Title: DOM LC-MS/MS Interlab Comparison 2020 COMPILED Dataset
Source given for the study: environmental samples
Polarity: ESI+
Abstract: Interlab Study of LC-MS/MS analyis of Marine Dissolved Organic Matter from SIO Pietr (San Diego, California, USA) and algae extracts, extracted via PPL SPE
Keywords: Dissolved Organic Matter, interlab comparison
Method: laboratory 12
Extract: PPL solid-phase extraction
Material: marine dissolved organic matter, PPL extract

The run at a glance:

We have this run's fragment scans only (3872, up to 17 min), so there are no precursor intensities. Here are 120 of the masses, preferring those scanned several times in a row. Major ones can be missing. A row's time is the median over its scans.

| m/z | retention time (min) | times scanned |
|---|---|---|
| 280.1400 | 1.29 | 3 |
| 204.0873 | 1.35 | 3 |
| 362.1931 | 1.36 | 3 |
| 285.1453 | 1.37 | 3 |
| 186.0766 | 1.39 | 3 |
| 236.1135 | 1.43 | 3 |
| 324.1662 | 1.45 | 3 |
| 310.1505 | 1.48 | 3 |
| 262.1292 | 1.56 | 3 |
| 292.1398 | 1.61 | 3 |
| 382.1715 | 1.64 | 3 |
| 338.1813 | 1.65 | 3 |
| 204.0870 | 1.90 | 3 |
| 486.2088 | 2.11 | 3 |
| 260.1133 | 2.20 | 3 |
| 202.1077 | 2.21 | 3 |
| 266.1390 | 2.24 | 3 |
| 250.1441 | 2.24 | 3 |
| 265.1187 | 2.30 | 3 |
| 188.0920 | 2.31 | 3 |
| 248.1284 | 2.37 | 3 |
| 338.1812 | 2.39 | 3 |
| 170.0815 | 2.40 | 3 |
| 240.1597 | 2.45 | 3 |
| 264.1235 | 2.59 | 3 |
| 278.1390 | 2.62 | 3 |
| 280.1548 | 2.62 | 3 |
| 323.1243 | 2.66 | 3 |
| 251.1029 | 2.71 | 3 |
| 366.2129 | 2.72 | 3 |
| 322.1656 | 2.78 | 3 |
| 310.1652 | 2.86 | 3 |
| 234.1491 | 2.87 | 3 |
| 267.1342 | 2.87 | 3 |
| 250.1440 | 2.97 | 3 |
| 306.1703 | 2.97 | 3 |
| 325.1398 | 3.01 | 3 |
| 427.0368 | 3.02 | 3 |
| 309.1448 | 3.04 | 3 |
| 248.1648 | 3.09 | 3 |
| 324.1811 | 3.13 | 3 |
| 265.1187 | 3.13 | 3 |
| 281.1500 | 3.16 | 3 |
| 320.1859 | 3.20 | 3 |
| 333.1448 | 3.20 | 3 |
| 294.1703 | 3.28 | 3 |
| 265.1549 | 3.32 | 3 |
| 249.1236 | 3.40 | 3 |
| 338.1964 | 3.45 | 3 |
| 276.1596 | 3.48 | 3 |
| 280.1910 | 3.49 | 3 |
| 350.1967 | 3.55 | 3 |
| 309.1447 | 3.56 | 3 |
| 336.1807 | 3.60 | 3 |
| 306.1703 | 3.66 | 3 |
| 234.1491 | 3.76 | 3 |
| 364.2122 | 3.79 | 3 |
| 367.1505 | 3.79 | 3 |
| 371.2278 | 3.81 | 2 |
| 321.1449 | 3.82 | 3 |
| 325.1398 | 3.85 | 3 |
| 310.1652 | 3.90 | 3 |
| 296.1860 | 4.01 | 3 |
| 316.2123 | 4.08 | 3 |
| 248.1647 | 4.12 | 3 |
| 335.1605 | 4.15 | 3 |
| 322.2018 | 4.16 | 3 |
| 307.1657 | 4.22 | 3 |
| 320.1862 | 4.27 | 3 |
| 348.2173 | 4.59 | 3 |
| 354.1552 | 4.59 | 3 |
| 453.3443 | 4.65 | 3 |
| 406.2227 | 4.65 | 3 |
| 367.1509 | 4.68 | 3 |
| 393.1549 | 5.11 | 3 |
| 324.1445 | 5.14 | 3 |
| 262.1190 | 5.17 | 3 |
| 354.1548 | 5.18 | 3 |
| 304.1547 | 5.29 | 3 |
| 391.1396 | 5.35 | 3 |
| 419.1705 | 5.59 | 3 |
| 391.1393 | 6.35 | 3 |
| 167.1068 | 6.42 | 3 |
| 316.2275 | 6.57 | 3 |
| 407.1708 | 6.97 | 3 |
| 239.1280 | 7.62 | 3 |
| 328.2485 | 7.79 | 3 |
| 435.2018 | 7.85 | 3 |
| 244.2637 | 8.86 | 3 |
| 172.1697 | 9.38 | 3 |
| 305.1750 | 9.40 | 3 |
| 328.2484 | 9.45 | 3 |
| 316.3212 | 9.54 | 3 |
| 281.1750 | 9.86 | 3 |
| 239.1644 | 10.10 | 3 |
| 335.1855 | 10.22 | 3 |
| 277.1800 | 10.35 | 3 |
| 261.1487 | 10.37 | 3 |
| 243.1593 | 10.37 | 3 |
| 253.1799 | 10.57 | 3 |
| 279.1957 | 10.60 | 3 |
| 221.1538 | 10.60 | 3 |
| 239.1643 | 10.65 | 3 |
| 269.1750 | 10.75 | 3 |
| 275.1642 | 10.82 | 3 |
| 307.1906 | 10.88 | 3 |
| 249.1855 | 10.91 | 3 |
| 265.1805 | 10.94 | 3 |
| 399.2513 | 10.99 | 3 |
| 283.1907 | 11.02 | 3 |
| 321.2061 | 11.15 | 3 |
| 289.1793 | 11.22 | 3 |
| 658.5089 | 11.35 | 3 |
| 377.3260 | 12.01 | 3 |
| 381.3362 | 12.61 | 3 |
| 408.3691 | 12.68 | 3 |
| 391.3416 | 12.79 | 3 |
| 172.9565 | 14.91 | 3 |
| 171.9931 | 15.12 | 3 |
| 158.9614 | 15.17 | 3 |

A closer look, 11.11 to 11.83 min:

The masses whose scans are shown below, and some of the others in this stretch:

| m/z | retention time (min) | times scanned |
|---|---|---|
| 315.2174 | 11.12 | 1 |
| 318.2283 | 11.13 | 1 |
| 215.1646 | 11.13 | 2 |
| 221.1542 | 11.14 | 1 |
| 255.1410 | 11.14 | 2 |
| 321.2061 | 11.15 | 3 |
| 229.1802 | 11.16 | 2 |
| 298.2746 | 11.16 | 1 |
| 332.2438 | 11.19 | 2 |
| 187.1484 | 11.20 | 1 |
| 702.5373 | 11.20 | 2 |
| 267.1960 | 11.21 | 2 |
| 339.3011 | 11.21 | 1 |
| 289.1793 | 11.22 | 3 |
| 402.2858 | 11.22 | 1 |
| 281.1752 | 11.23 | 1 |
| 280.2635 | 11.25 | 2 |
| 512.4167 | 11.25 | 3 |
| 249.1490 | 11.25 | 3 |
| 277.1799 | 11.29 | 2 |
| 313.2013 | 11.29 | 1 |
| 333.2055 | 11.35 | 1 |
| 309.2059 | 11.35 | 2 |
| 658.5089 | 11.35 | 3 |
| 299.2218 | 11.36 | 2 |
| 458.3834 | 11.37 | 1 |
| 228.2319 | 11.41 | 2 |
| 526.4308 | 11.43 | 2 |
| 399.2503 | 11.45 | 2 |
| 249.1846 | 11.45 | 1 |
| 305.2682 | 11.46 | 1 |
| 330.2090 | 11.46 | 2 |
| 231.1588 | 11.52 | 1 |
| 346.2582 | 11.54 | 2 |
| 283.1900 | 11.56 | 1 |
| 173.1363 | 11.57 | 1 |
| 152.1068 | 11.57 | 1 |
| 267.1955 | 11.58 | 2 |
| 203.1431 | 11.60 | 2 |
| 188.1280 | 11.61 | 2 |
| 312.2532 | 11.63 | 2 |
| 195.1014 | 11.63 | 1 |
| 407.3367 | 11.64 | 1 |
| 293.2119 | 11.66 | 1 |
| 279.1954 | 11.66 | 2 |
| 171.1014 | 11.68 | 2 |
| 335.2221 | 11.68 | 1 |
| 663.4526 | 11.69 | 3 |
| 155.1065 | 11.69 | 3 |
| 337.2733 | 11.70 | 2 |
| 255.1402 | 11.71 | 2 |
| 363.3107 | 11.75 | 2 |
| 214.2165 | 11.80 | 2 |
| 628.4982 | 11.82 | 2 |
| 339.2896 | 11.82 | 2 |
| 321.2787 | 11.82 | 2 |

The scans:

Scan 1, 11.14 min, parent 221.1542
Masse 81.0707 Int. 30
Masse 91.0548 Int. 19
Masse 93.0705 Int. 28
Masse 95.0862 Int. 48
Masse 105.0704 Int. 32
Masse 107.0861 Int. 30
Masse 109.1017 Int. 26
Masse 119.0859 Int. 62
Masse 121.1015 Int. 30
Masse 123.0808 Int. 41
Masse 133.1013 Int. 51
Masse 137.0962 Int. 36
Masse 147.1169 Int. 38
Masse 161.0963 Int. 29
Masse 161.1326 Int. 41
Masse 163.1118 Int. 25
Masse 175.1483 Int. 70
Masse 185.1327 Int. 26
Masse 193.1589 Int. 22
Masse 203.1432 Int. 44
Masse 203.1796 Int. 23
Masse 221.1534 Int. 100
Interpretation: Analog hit: 5-hydroxyculmorin | CC1(C)C(O)CCC2(C)C3C(O)CC2(C)C(O)C31 | [M+H-2H2O]+ | delta +1.9793 | +O -CH2. 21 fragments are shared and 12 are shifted. Ion formula C14H21O2+. The formula is firmer than the structure.
Annotated peaks: 221.1534: precursor; 203.1432: C14H19O+ loss of H2O; 193.1589: C13H21O+ loss of CO; 175.1483: C13H19+ loss of CH2O2; 163.1118: C11H15O+ loss of C3H6O; 161.1326: C12H17+ loss of C2H4O2; 161.0963: C11H13O+ loss of C3H8O; 147.1169: C11H15+ loss of C3H6O2; 137.0962: C9H13O+ loss of C5H8O; 119.0859: C9H11+; 109.1017: C8H13+; 107.0861: C8H11+; 105.0704: C8H9+; 95.0862: C7H11+; 93.0705: C7H9+; 91.0548: C7H7+; 81.0707: C6H9+

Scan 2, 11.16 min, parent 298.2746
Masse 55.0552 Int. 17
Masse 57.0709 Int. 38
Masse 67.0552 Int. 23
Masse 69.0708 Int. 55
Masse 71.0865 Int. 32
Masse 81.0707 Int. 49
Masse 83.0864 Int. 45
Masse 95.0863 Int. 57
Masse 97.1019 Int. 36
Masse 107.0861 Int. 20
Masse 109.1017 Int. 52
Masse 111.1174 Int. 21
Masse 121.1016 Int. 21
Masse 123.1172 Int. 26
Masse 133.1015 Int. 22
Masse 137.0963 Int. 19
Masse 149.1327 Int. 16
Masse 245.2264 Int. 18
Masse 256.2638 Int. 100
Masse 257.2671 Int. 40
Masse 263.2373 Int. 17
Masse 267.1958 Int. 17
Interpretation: Composition C18H36NO2+; not identified further.
Annotated peaks: 263.2373: C18H31O+ loss of H2O + NH3; 256.2638: C16H34NO+ loss of C2H2O; 245.2264: C18H29+ loss of 2 H2O + NH3; 149.1327: C11H17+; 137.0963: C9H13O+; 123.1172: C9H15+; 111.1174: C8H15+; 109.1017: C8H13+; 107.0861: C8H11+; 97.1019: C7H13+; 95.0863: C7H11+; 83.0864: C6H11+; 81.0707: C6H9+; 71.0865: C5H11+; 69.0708: C5H9+; 67.0552: C5H7+; 57.0709: C4H9+; 55.0552: C4H7+

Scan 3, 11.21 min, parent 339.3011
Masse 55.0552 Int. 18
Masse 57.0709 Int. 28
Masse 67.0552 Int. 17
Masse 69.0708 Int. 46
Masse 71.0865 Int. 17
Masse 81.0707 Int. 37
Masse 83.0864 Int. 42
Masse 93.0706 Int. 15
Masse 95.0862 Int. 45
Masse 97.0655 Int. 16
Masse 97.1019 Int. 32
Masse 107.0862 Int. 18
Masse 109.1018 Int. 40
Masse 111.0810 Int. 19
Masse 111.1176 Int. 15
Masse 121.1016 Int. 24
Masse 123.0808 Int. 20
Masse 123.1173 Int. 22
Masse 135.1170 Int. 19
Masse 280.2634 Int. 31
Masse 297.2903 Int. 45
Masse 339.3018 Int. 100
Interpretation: Composition C20H39N2O2+; not identified further. This ion alone may not settle the call.
Annotated peaks: 339.3018: precursor; 297.2903: C18H37N2O+ loss of C2H2O; 280.2634: C18H34NO+ loss of C2H5NO; 135.1170: C10H15+; 123.1173: C9H15+; 111.1176: C8H15+; 111.0810: C7H11O+; 109.1018: C8H13+; 107.0862: C8H11+; 97.1019: C7H13+; 97.0655: C6H9O+; 95.0862: C7H11+; 93.0706: C7H9+; 83.0864: C6H11+; 81.0707: C6H9+; 71.0865: C5H11+; 69.0708: C5H9+; 67.0552: C5H7+; 57.0709: C4H9+; 55.0552: C4H7+

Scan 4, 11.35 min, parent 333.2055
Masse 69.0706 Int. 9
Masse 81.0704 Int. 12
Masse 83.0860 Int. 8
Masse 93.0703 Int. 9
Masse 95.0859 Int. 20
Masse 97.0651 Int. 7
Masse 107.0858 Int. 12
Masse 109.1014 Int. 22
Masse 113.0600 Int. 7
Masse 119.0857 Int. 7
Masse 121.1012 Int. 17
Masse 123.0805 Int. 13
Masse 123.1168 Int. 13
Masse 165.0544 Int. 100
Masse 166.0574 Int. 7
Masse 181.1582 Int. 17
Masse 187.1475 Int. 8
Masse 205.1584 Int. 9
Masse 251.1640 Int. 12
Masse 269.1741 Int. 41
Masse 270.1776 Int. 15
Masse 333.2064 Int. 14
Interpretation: Composition C20H29O4+; not identified further.
Annotated peaks: 333.2064: precursor; 251.1640: C15H23O3+ loss of C5H6O; 205.1584: C14H21O+; 165.0544: C9H9O3+; 123.1168: C9H15+; 119.0857: C9H11+; 113.0600: C6H9O2+; 109.1014: C8H13+; 107.0858: C8H11+; 97.0651: C6H9O+; 95.0859: C7H11+; 93.0703: C7H9+; 83.0860: C6H11+; 81.0704: C6H9+; 69.0706: C5H9+

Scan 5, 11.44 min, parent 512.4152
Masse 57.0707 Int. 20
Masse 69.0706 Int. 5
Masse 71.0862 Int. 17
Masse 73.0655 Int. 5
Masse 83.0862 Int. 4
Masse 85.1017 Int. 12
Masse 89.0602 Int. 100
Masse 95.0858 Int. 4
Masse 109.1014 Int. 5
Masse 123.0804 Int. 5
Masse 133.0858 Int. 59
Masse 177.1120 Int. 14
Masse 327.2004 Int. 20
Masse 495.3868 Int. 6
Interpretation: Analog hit: Polidocanol | CCCCCCCCCCCCOCCOCCOCCOCCOCCOCCOCCOCCOCCO | [M+NH4]+ | delta -88.0524 | -C4H8O2. (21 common, 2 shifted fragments) Formula C26H54O8, [M+NH4]+. The link is tentative.
Annotated peaks: 177.1120: C8H17O4+; 89.0602: C4H9O2+; 85.1017: C6H13+; 83.0862: C6H11+; 73.0655: C4H9O+; 71.0862: C5H11+; 69.0706: C5H9+; 57.0707: C4H9+

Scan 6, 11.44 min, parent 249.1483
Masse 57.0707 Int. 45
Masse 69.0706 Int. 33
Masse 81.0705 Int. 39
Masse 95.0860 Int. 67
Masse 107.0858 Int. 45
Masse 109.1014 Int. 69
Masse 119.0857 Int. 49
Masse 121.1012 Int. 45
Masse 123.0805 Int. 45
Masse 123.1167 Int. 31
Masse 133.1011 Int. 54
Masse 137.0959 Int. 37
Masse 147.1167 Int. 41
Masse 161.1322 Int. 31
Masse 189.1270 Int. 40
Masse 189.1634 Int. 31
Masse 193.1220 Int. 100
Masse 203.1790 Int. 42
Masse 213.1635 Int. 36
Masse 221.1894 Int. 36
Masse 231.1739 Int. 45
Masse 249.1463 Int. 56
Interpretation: Composition C15H21O3+; not identified further.
Annotated peaks: 193.1220: C12H17O2+ loss of C3H4O; 161.1322: C12H17+ loss of C3H4O3; 147.1167: C11H15+; 137.0959: C9H13O+; 123.1167: C9H15+; 119.0857: C9H11+; 109.1014: C8H13+; 107.0858: C8H11+; 95.0860: C7H11+; 81.0705: C6H9+; 69.0706: C5H9+; 57.0707: C4H9+

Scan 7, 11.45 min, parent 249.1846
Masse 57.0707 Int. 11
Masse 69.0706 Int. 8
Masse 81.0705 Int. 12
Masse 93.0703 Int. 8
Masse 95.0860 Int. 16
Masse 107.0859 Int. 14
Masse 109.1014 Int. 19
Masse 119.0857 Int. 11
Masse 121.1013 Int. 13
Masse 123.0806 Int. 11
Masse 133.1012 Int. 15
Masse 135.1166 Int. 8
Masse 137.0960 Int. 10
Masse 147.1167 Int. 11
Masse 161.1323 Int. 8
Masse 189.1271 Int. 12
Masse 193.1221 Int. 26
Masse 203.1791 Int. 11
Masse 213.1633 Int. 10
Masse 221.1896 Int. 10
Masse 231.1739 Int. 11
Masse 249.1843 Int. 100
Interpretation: Composition C16H25O2+; not identified further.
Annotated peaks: 249.1843: precursor; 231.1739: C16H23O+ loss of H2O; 203.1791: C15H23+ loss of CH2O2; 193.1221: C12H17O2+ loss of C4H8; 189.1271: C13H17O+ loss of C3H8O; 161.1323: C12H17+ loss of C4H8O2; 147.1167: C11H15+; 137.0960: C9H13O+; 135.1166: C10H15+; 119.0857: C9H11+; 109.1014: C8H13+; 107.0859: C8H11+; 95.0860: C7H11+; 93.0703: C7H9+; 81.0705: C6H9+; 69.0706: C5H9+; 57.0707: C4H9+

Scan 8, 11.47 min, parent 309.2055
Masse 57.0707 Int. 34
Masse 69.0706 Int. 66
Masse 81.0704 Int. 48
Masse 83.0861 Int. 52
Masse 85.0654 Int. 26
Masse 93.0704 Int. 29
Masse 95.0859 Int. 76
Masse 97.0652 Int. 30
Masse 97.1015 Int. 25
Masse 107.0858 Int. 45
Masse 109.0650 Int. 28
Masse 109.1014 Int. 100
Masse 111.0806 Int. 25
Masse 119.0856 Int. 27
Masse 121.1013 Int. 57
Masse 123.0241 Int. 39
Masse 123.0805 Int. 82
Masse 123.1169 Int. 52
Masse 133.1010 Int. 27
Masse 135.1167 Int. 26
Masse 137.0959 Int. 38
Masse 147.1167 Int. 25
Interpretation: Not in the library, but it fragments like FA 18:3;O offset by +13.9793 = +O -H2. 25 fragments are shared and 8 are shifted. That gives C18H28O4 ([M+H]+). The formula is firmer than the structure.
Annotated peaks: 147.1167: C11H15+; 137.0959: C9H13O+; 135.1167: C10H15+; 123.1169: C9H15+; 119.0856: C9H11+; 111.0806: C7H11O+; 109.1014: C8H13+; 109.0650: C7H9O+; 107.0858: C8H11+; 97.1015: C7H13+; 97.0652: C6H9O+; 95.0859: C7H11+; 93.0704: C7H9+; 85.0654: C5H9O+; 83.0861: C6H11+; 81.0704: C6H9+; 69.0706: C5H9+; 57.0707: C4H9+

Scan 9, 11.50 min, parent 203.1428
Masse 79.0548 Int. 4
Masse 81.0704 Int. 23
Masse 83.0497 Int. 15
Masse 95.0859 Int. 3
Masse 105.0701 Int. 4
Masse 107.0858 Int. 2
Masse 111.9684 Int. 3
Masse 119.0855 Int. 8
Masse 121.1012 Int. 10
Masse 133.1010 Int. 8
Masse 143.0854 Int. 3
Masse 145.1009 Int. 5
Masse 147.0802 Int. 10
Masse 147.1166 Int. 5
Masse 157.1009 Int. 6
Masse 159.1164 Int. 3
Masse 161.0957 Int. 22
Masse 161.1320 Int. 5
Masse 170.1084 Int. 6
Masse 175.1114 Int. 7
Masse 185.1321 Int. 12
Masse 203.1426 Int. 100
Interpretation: Composition C14H19O+; not identified further.
Annotated peaks: 203.1426: precursor; 161.0957: C11H13O+ loss of C3H6; 157.1009: C12H13+ loss of C2H6O; 147.1166: C11H15+ loss of C3H4O; 147.0802: C10H11O+ loss of C4H8; 145.1009: C11H13+ loss of C3H6O; 143.0854: C11H11+ loss of C3H8O; 119.0855: C9H11+ loss of C5H8O; 107.0858: C8H11+ loss of C6H8O; 105.0701: C8H9+ loss of C6H10O; 95.0859: C7H11+; 83.0497: C5H7O+; 81.0704: C6H9+; 79.0548: C6H7+

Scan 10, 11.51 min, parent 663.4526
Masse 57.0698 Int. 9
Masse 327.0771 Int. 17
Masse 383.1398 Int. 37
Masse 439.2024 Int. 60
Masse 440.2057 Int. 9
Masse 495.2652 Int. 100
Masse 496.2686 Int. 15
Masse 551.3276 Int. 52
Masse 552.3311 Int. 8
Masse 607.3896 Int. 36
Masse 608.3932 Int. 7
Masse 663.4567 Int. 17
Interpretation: [M+H]+ of Tris(2,4-di-tert-butylphenyl)phosphate (C42H63O4P); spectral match. CC(C)(C)c1ccc(OP(=O)(Oc2ccc(C(C)(C)C)cc2C(C)(C)C)Oc2ccc(C(C)(C)C)cc2C(C)(C)C)c(C(C)(C)C)c1.
Annotated peaks: 663.4567: precursor; 551.3276: C34H48O4P+; 495.2652: C30H40O4P+

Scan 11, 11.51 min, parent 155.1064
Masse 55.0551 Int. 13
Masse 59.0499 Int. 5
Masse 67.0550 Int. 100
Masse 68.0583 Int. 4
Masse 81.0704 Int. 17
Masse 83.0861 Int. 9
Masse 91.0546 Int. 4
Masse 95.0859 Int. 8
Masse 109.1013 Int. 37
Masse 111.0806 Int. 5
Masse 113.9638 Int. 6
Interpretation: Composition C9H15O2+; not identified further.
Annotated peaks: 111.0806: C7H11O+ loss of C2H4O; 109.1013: C8H13+ loss of CH2O2; 95.0859: C7H11+ loss of C2H4O2; 91.0546: C7H7+; 83.0861: C6H11+ loss of C3H4O2; 81.0704: C6H9+ loss of C3H6O2; 67.0550: C5H7+ loss of C4H8O2; 59.0499: C3H7O+ loss of C6H8O; 55.0551: C4H7+

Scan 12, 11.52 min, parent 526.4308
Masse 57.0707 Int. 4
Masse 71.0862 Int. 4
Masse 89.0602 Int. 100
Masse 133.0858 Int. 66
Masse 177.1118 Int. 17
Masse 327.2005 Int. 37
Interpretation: C27H60NO8+; most likely C27H56O8 as [M+NH4]+. No structure assigned.
Chance of each structure for C27H56O8 [M+NH4]+: 0.19 CCCCCCCCCCCCCOCCOCCOCCOCCOCCOCCOCCO; 0.10 CCCCCCCCCCCC(C)OCCOCCOCCOCCOCCOCCOCCO (in silico); 0.71 something else
Annotated peaks: 71.0862: C5H11+; 57.0707: C4H9+

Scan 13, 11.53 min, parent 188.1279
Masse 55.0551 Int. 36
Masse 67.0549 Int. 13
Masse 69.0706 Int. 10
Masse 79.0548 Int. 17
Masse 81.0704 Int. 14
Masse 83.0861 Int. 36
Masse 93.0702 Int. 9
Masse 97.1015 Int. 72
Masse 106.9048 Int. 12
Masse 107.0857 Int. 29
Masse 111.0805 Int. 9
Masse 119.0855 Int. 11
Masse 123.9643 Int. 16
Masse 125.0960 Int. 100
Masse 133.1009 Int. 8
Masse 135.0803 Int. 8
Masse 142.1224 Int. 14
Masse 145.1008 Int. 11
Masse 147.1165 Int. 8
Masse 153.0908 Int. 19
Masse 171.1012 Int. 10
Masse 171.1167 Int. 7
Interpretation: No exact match. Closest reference: Azelaic acid, O=C(O)CCCCCCCC(=O)O ([M+H]+ 189.1121), shifted by -0.9840 (+HN -O). 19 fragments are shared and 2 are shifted. That gives C9H17NO3 ([M+H]+). Most simply O replaced by NH (such as acid to amide), position undetermined. Treat the relationship as a lead only.
Annotated peaks: 153.0908: C9H13O2+ loss of H2O + NH3; 142.1224: C8H16NO+ loss of CH2O2; 135.0803: C9H11O+ loss of 2 H2O + NH3; 125.0960: C8H13O+ loss of CH5NO2; 111.0805: C7H11O+ loss of C2H7NO2; 107.0857: C8H11+; 97.1015: C7H13+ loss of C2H5NO3; 93.0702: C7H9+; 83.0861: C6H11+; 81.0704: C6H9+; 79.0548: C6H7+; 69.0706: C5H9+; 67.0549: C5H7+; 55.0551: C4H7+

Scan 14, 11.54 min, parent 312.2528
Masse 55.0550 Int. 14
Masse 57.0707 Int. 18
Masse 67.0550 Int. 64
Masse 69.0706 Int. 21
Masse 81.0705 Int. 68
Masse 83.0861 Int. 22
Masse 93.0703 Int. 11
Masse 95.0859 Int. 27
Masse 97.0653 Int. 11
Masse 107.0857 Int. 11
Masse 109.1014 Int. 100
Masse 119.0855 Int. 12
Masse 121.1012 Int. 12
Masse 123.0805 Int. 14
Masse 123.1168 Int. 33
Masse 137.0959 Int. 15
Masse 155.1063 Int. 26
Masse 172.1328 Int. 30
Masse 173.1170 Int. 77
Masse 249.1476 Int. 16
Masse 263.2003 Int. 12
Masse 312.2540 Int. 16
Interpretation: Composition C18H34NO3+; not identified further.
Annotated peaks: 312.2540: precursor; 263.2003: C17H27O2+; 173.1170: C9H17O3+; 155.1063: C9H15O2+; 137.0959: C9H13O+; 123.1168: C9H15+; 119.0855: C9H11+; 109.1014: C8H13+; 107.0857: C8H11+; 97.0653: C6H9O+; 95.0859: C7H11+; 93.0703: C7H9+; 83.0861: C6H11+; 81.0705: C6H9+; 69.0706: C5H9+; 67.0550: C5H7+; 57.0707: C4H9+; 55.0550: C4H7+

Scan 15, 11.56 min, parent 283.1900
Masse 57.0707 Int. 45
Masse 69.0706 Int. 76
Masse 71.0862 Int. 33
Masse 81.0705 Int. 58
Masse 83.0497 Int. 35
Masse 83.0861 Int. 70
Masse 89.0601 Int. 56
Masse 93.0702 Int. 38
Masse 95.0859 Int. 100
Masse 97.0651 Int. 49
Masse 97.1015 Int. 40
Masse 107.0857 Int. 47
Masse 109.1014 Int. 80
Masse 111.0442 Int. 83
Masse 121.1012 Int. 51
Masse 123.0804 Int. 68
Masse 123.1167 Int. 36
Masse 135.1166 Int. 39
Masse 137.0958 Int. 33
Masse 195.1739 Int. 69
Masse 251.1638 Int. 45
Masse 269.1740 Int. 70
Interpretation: Composition C16H27O4+; not identified further.
Annotated peaks: 251.1638: C15H23O3+ loss of CH4O; 137.0958: C9H13O+; 135.1166: C10H15+; 123.1167: C9H15+; 111.0442: C6H7O2+; 109.1014: C8H13+; 107.0857: C8H11+; 97.1015: C7H13+; 97.0651: C6H9O+; 95.0859: C7H11+; 93.0702: C7H9+; 83.0861: C6H11+; 83.0497: C5H7O+; 81.0705: C6H9+; 71.0862: C5H11+; 69.0706: C5H9+; 57.0707: C4H9+

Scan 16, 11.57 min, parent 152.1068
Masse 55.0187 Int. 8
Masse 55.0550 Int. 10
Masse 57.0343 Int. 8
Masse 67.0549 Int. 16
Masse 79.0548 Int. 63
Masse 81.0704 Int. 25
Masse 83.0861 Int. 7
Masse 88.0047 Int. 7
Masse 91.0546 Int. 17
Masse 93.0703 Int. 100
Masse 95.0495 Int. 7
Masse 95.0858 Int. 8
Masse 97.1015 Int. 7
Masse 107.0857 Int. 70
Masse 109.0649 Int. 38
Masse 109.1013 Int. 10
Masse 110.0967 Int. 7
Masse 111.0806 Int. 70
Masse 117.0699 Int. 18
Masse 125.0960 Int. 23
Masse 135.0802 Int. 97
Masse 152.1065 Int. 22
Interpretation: Comes out with scan 13, and together they fit one molecule, C9H17NO3, as [M+H]+ there and [M+H-2H2O]+ here. So this ion is probably C9H14NO+.
Annotated peaks: 152.1065: precursor; 135.0802: C9H11O+ loss of NH3; 125.0960: C8H13O+ loss of HCN; 117.0699: C9H9+ loss of H2O + NH3; 111.0806: C7H11O+ loss of C2H3N; 110.0967: C7H12N+ loss of C2H2O; 109.1013: C8H13+ loss of HNCO; 109.0649: C7H9O+ loss of C2H5N; 107.0857: C8H11+ loss of CH3NO; 97.1015: C7H13+ loss of C2HNO; 95.0858: C7H11+ loss of C2H3NO; 95.0495: C6H7O+ loss of C3H7N; 93.0703: C7H9+ loss of C2H5NO; 91.0546: C7H7+ loss of C2H7NO; 83.0861: C6H11+ loss of C3H3NO; 81.0704: C6H9+ loss of C3H5NO; 79.0548: C6H7+ loss of C3H7NO; 67.0549: C5H7+ loss of C4H7NO; 57.0343: C3H5O+ loss of C6H9N; 55.0550: C4H7+ loss of C5H7NO; 55.0187: C3H3O+ loss of C6H11N

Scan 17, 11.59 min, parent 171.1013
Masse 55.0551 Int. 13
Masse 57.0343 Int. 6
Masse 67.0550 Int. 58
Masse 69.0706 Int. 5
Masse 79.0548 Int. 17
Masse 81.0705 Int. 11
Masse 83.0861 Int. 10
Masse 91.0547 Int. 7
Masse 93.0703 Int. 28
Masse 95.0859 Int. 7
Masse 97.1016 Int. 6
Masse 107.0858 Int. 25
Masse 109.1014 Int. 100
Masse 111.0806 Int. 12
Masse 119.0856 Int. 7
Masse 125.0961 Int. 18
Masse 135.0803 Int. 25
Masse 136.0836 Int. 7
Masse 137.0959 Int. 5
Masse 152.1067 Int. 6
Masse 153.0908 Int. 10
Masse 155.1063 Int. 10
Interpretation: Appears at about the same time as scan 13, and together they fit one molecule, C9H17NO3, as [M+H]+ there and [M+H-NH3]+ here. The ion is then C9H15O3+.
Annotated peaks: 153.0908: C9H13O2+ loss of H2O; 135.0803: C9H11O+ loss of 2 H2O; 125.0961: C8H13O+ loss of CH2O2; 111.0806: C7H11O+ loss of C2H4O2; 109.1014: C8H13+ loss of CH2O3; 107.0858: C8H11+ loss of CH2O2 + H2O; 97.1016: C7H13+ loss of C2H2O3; 95.0859: C7H11+ loss of C2H4O3; 93.0703: C7H9+ loss of C2H6O3; 91.0547: C7H7+; 83.0861: C6H11+ loss of C3H4O3; 81.0705: C6H9+ loss of C3H6O3; 79.0548: C6H7+ loss of C3H8O3; 69.0706: C5H9+; 67.0550: C5H7+; 57.0343: C3H5O+; 55.0551: C4H7+

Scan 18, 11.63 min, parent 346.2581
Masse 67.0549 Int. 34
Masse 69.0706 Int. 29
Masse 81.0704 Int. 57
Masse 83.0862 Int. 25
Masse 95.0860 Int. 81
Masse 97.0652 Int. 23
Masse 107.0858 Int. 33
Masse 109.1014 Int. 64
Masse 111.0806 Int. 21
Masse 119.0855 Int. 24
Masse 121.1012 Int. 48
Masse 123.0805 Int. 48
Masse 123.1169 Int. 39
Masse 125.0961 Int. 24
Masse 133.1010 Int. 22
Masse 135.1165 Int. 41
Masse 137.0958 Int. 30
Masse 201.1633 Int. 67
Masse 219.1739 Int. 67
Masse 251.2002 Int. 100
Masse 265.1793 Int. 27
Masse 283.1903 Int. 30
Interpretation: C18H36NO5+; most likely C18H32O5 as [M+NH4]+. No structure assigned.
Annotated peaks: 283.1903: C16H27O4+; 251.2002: C16H27O2+; 219.1739: C15H23O+; 137.0958: C9H13O+; 135.1165: C10H15+; 125.0961: C8H13O+; 123.1169: C9H15+; 119.0855: C9H11+; 111.0806: C7H11O+; 109.1014: C8H13+; 107.0858: C8H11+; 97.0652: C6H9O+; 95.0860: C7H11+; 83.0862: C6H11+; 81.0704: C6H9+; 69.0706: C5H9+; 67.0549: C5H7+

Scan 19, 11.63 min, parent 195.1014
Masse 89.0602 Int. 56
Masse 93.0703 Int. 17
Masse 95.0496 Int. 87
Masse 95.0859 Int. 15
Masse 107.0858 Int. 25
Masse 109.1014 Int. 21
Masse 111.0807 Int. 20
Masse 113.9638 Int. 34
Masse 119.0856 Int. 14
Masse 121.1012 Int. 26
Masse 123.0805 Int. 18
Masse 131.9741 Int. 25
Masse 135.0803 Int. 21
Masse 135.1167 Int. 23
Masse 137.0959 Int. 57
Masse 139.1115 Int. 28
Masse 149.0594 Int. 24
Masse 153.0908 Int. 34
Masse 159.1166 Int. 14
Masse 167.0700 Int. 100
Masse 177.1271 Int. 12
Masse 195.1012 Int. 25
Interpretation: Composition C11H15O3+; not identified further.
Annotated peaks: 195.1012: precursor; 167.0700: C9H11O3+ loss of C2H4; 153.0908: C9H13O2+ loss of C2H2O; 149.0594: C9H9O2+ loss of C2H6O; 139.1115: C9H15O+ loss of C2O2; 137.0959: C9H13O+ loss of C2H2O2; 135.0803: C9H11O+ loss of C2H4O2; 119.0856: C9H11+ loss of C2H4O3; 111.0807: C7H11O+ loss of C4H4O2; 109.1014: C8H13+ loss of C3H2O3; 107.0858: C8H11+ loss of C3H4O3; 95.0859: C7H11+; 95.0496: C6H7O+; 93.0703: C7H9+

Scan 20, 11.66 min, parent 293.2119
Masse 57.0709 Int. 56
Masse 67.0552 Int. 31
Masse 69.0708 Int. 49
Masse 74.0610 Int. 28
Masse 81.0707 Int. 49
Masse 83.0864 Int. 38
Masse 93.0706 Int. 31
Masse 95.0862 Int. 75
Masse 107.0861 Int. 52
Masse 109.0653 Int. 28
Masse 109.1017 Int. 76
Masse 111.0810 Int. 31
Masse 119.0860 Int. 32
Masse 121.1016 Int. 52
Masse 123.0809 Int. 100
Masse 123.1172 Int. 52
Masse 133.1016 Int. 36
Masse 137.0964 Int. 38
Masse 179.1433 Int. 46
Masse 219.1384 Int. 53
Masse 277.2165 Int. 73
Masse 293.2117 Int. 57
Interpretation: Composition C18H29O3+; not identified further.
Annotated peaks: 293.2117: precursor; 219.1384: C14H19O2+ loss of C4H10O; 179.1433: C12H19O+; 137.0964: C9H13O+; 123.1172: C9H15+; 119.0860: C9H11+; 111.0810: C7H11O+; 109.1017: C8H13+; 109.0653: C7H9O+; 107.0861: C8H11+; 95.0862: C7H11+; 93.0706: C7H9+; 83.0864: C6H11+; 81.0707: C6H9+; 69.0708: C5H9+; 67.0552: C5H7+; 57.0709: C4H9+

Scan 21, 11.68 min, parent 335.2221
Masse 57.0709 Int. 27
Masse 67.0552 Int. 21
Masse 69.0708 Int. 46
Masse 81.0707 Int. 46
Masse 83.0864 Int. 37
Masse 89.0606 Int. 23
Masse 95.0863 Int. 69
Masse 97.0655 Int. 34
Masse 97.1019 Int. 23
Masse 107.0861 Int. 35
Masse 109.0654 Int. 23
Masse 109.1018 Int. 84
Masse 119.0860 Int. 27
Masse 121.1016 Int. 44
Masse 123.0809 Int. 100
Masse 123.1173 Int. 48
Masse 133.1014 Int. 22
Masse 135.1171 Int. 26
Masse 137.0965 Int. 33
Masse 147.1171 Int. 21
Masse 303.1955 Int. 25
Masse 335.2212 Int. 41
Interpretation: Tentative composition C20H31O4+. May be an in-source fragment.
Annotated peaks: 335.2212: precursor; 303.1955: C19H27O3+ loss of CH4O; 147.1171: C11H15+; 137.0965: C9H13O+; 135.1171: C10H15+; 123.1173: C9H15+; 119.0860: C9H11+; 109.1018: C8H13+; 109.0654: C7H9O+; 107.0861: C8H11+; 97.1019: C7H13+; 97.0655: C6H9O+; 95.0863: C7H11+; 83.0864: C6H11+; 81.0707: C6H9+; 69.0708: C5H9+; 67.0552: C5H7+; 57.0709: C4H9+

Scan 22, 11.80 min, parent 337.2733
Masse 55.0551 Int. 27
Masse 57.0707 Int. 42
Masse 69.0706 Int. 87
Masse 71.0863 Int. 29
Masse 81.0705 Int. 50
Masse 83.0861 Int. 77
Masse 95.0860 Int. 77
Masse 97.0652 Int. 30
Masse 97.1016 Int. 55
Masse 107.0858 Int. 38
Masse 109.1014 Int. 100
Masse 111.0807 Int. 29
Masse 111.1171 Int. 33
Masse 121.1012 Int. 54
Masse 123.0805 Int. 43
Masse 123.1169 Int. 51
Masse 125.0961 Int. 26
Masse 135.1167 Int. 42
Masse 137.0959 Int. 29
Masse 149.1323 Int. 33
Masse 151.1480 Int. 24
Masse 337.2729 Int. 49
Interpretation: Composition C21H37O3+; not identified further.
Annotated peaks: 337.2729: precursor; 151.1480: C11H19+; 149.1323: C11H17+; 137.0959: C9H13O+; 135.1167: C10H15+; 125.0961: C8H13O+; 123.1169: C9H15+; 111.1171: C8H15+; 111.0807: C7H11O+; 109.1014: C8H13+; 107.0858: C8H11+; 97.1016: C7H13+; 97.0652: C6H9O+; 95.0860: C7H11+; 83.0861: C6H11+; 81.0705: C6H9+; 71.0863: C5H11+; 69.0706: C5H9+; 57.0707: C4H9+; 55.0551: C4H7+

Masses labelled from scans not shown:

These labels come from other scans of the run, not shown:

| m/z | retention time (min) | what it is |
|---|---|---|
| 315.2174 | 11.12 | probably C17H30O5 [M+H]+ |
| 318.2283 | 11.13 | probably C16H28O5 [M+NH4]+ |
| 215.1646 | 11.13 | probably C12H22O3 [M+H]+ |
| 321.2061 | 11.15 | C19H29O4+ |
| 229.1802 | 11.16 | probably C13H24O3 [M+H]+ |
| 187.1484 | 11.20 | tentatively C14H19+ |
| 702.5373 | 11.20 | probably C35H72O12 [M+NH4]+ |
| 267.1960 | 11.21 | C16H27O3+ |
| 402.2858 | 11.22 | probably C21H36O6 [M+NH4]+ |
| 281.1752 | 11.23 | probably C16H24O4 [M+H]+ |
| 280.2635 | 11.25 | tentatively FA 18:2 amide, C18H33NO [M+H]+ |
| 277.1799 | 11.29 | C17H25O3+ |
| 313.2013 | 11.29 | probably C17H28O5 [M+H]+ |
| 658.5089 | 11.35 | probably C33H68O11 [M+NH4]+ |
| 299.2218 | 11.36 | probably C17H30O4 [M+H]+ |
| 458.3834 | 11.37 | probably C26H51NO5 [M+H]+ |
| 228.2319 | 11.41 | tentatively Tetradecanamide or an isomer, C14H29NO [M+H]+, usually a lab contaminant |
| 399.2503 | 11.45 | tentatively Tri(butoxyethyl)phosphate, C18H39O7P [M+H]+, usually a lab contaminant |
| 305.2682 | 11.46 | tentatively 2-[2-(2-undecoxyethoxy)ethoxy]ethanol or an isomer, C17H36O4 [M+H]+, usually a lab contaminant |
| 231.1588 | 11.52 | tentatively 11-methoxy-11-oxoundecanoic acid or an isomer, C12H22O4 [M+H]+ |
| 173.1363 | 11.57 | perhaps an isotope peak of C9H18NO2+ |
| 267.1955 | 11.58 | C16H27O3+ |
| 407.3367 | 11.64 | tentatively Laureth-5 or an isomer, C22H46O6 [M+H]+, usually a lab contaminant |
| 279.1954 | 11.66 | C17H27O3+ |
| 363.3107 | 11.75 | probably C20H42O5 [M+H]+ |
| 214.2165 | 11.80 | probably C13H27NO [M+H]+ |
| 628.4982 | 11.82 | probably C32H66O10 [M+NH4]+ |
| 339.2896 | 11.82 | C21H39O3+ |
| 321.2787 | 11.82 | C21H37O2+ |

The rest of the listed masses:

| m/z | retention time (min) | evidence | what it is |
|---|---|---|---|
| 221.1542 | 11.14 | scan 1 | C14H21O2+ |
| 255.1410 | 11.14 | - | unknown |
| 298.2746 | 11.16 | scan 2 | C18H36NO2+ |
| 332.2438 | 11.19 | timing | probably [M+NH4]+ of the molecule that gives 315.2174 (C17H30O5) |
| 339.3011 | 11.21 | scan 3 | probably C20H39N2O2+ |
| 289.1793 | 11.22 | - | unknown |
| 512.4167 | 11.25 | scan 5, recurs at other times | probably C26H54O8 [M+NH4]+ (perhaps background, or a peak's tail) |
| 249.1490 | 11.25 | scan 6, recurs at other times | C15H21O3+ (perhaps background, or a peak's tail) |
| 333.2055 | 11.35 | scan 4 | C20H29O4+ |
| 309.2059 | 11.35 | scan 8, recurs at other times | probably C18H28O4 [M+H]+ (perhaps background, or a peak's tail) |
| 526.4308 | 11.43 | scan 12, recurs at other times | probably C27H56O8 [M+NH4]+ (perhaps background, or a peak's tail) |
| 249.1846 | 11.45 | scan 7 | C16H25O2+ |
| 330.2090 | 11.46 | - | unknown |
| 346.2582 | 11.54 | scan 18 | probably C18H32O5 [M+NH4]+ |
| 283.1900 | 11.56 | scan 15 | C16H27O4+ |
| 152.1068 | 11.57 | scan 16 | C9H14NO+ |
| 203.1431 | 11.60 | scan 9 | C14H19O+ |
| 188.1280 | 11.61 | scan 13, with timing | probably [M+NH4]+ of the molecule that gives 171.1014 (C9H14O3) |
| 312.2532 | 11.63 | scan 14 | C18H34NO3+ |
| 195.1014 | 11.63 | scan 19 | C11H15O3+ |
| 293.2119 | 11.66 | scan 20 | C18H29O3+ |
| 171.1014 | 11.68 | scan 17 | probably C9H14O3 [M+H]+ |
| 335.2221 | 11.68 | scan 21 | tentatively C20H31O4+ |
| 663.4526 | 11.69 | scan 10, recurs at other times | putatively Tris(2,4-di-tert-butylphenyl)phosphate, C42H63O4P [M+H]+, usually a lab contaminant (perhaps background, or a peak's tail) |
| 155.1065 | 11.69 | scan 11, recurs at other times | C9H15O2+ (perhaps background, or a peak's tail) |
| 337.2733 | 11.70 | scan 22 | C21H37O3+ |
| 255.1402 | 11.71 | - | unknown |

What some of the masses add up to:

- At 11.12 min, 2 masses probably come from one molecule, C17H30O5: 315.2174 [M+H]+ and 332.2438 [M+NH4]+.
- At 11.68 min, 2 masses probably come from one molecule, C9H14O3: 171.1014 [M+H]+ and 188.1280 [M+NH4]+.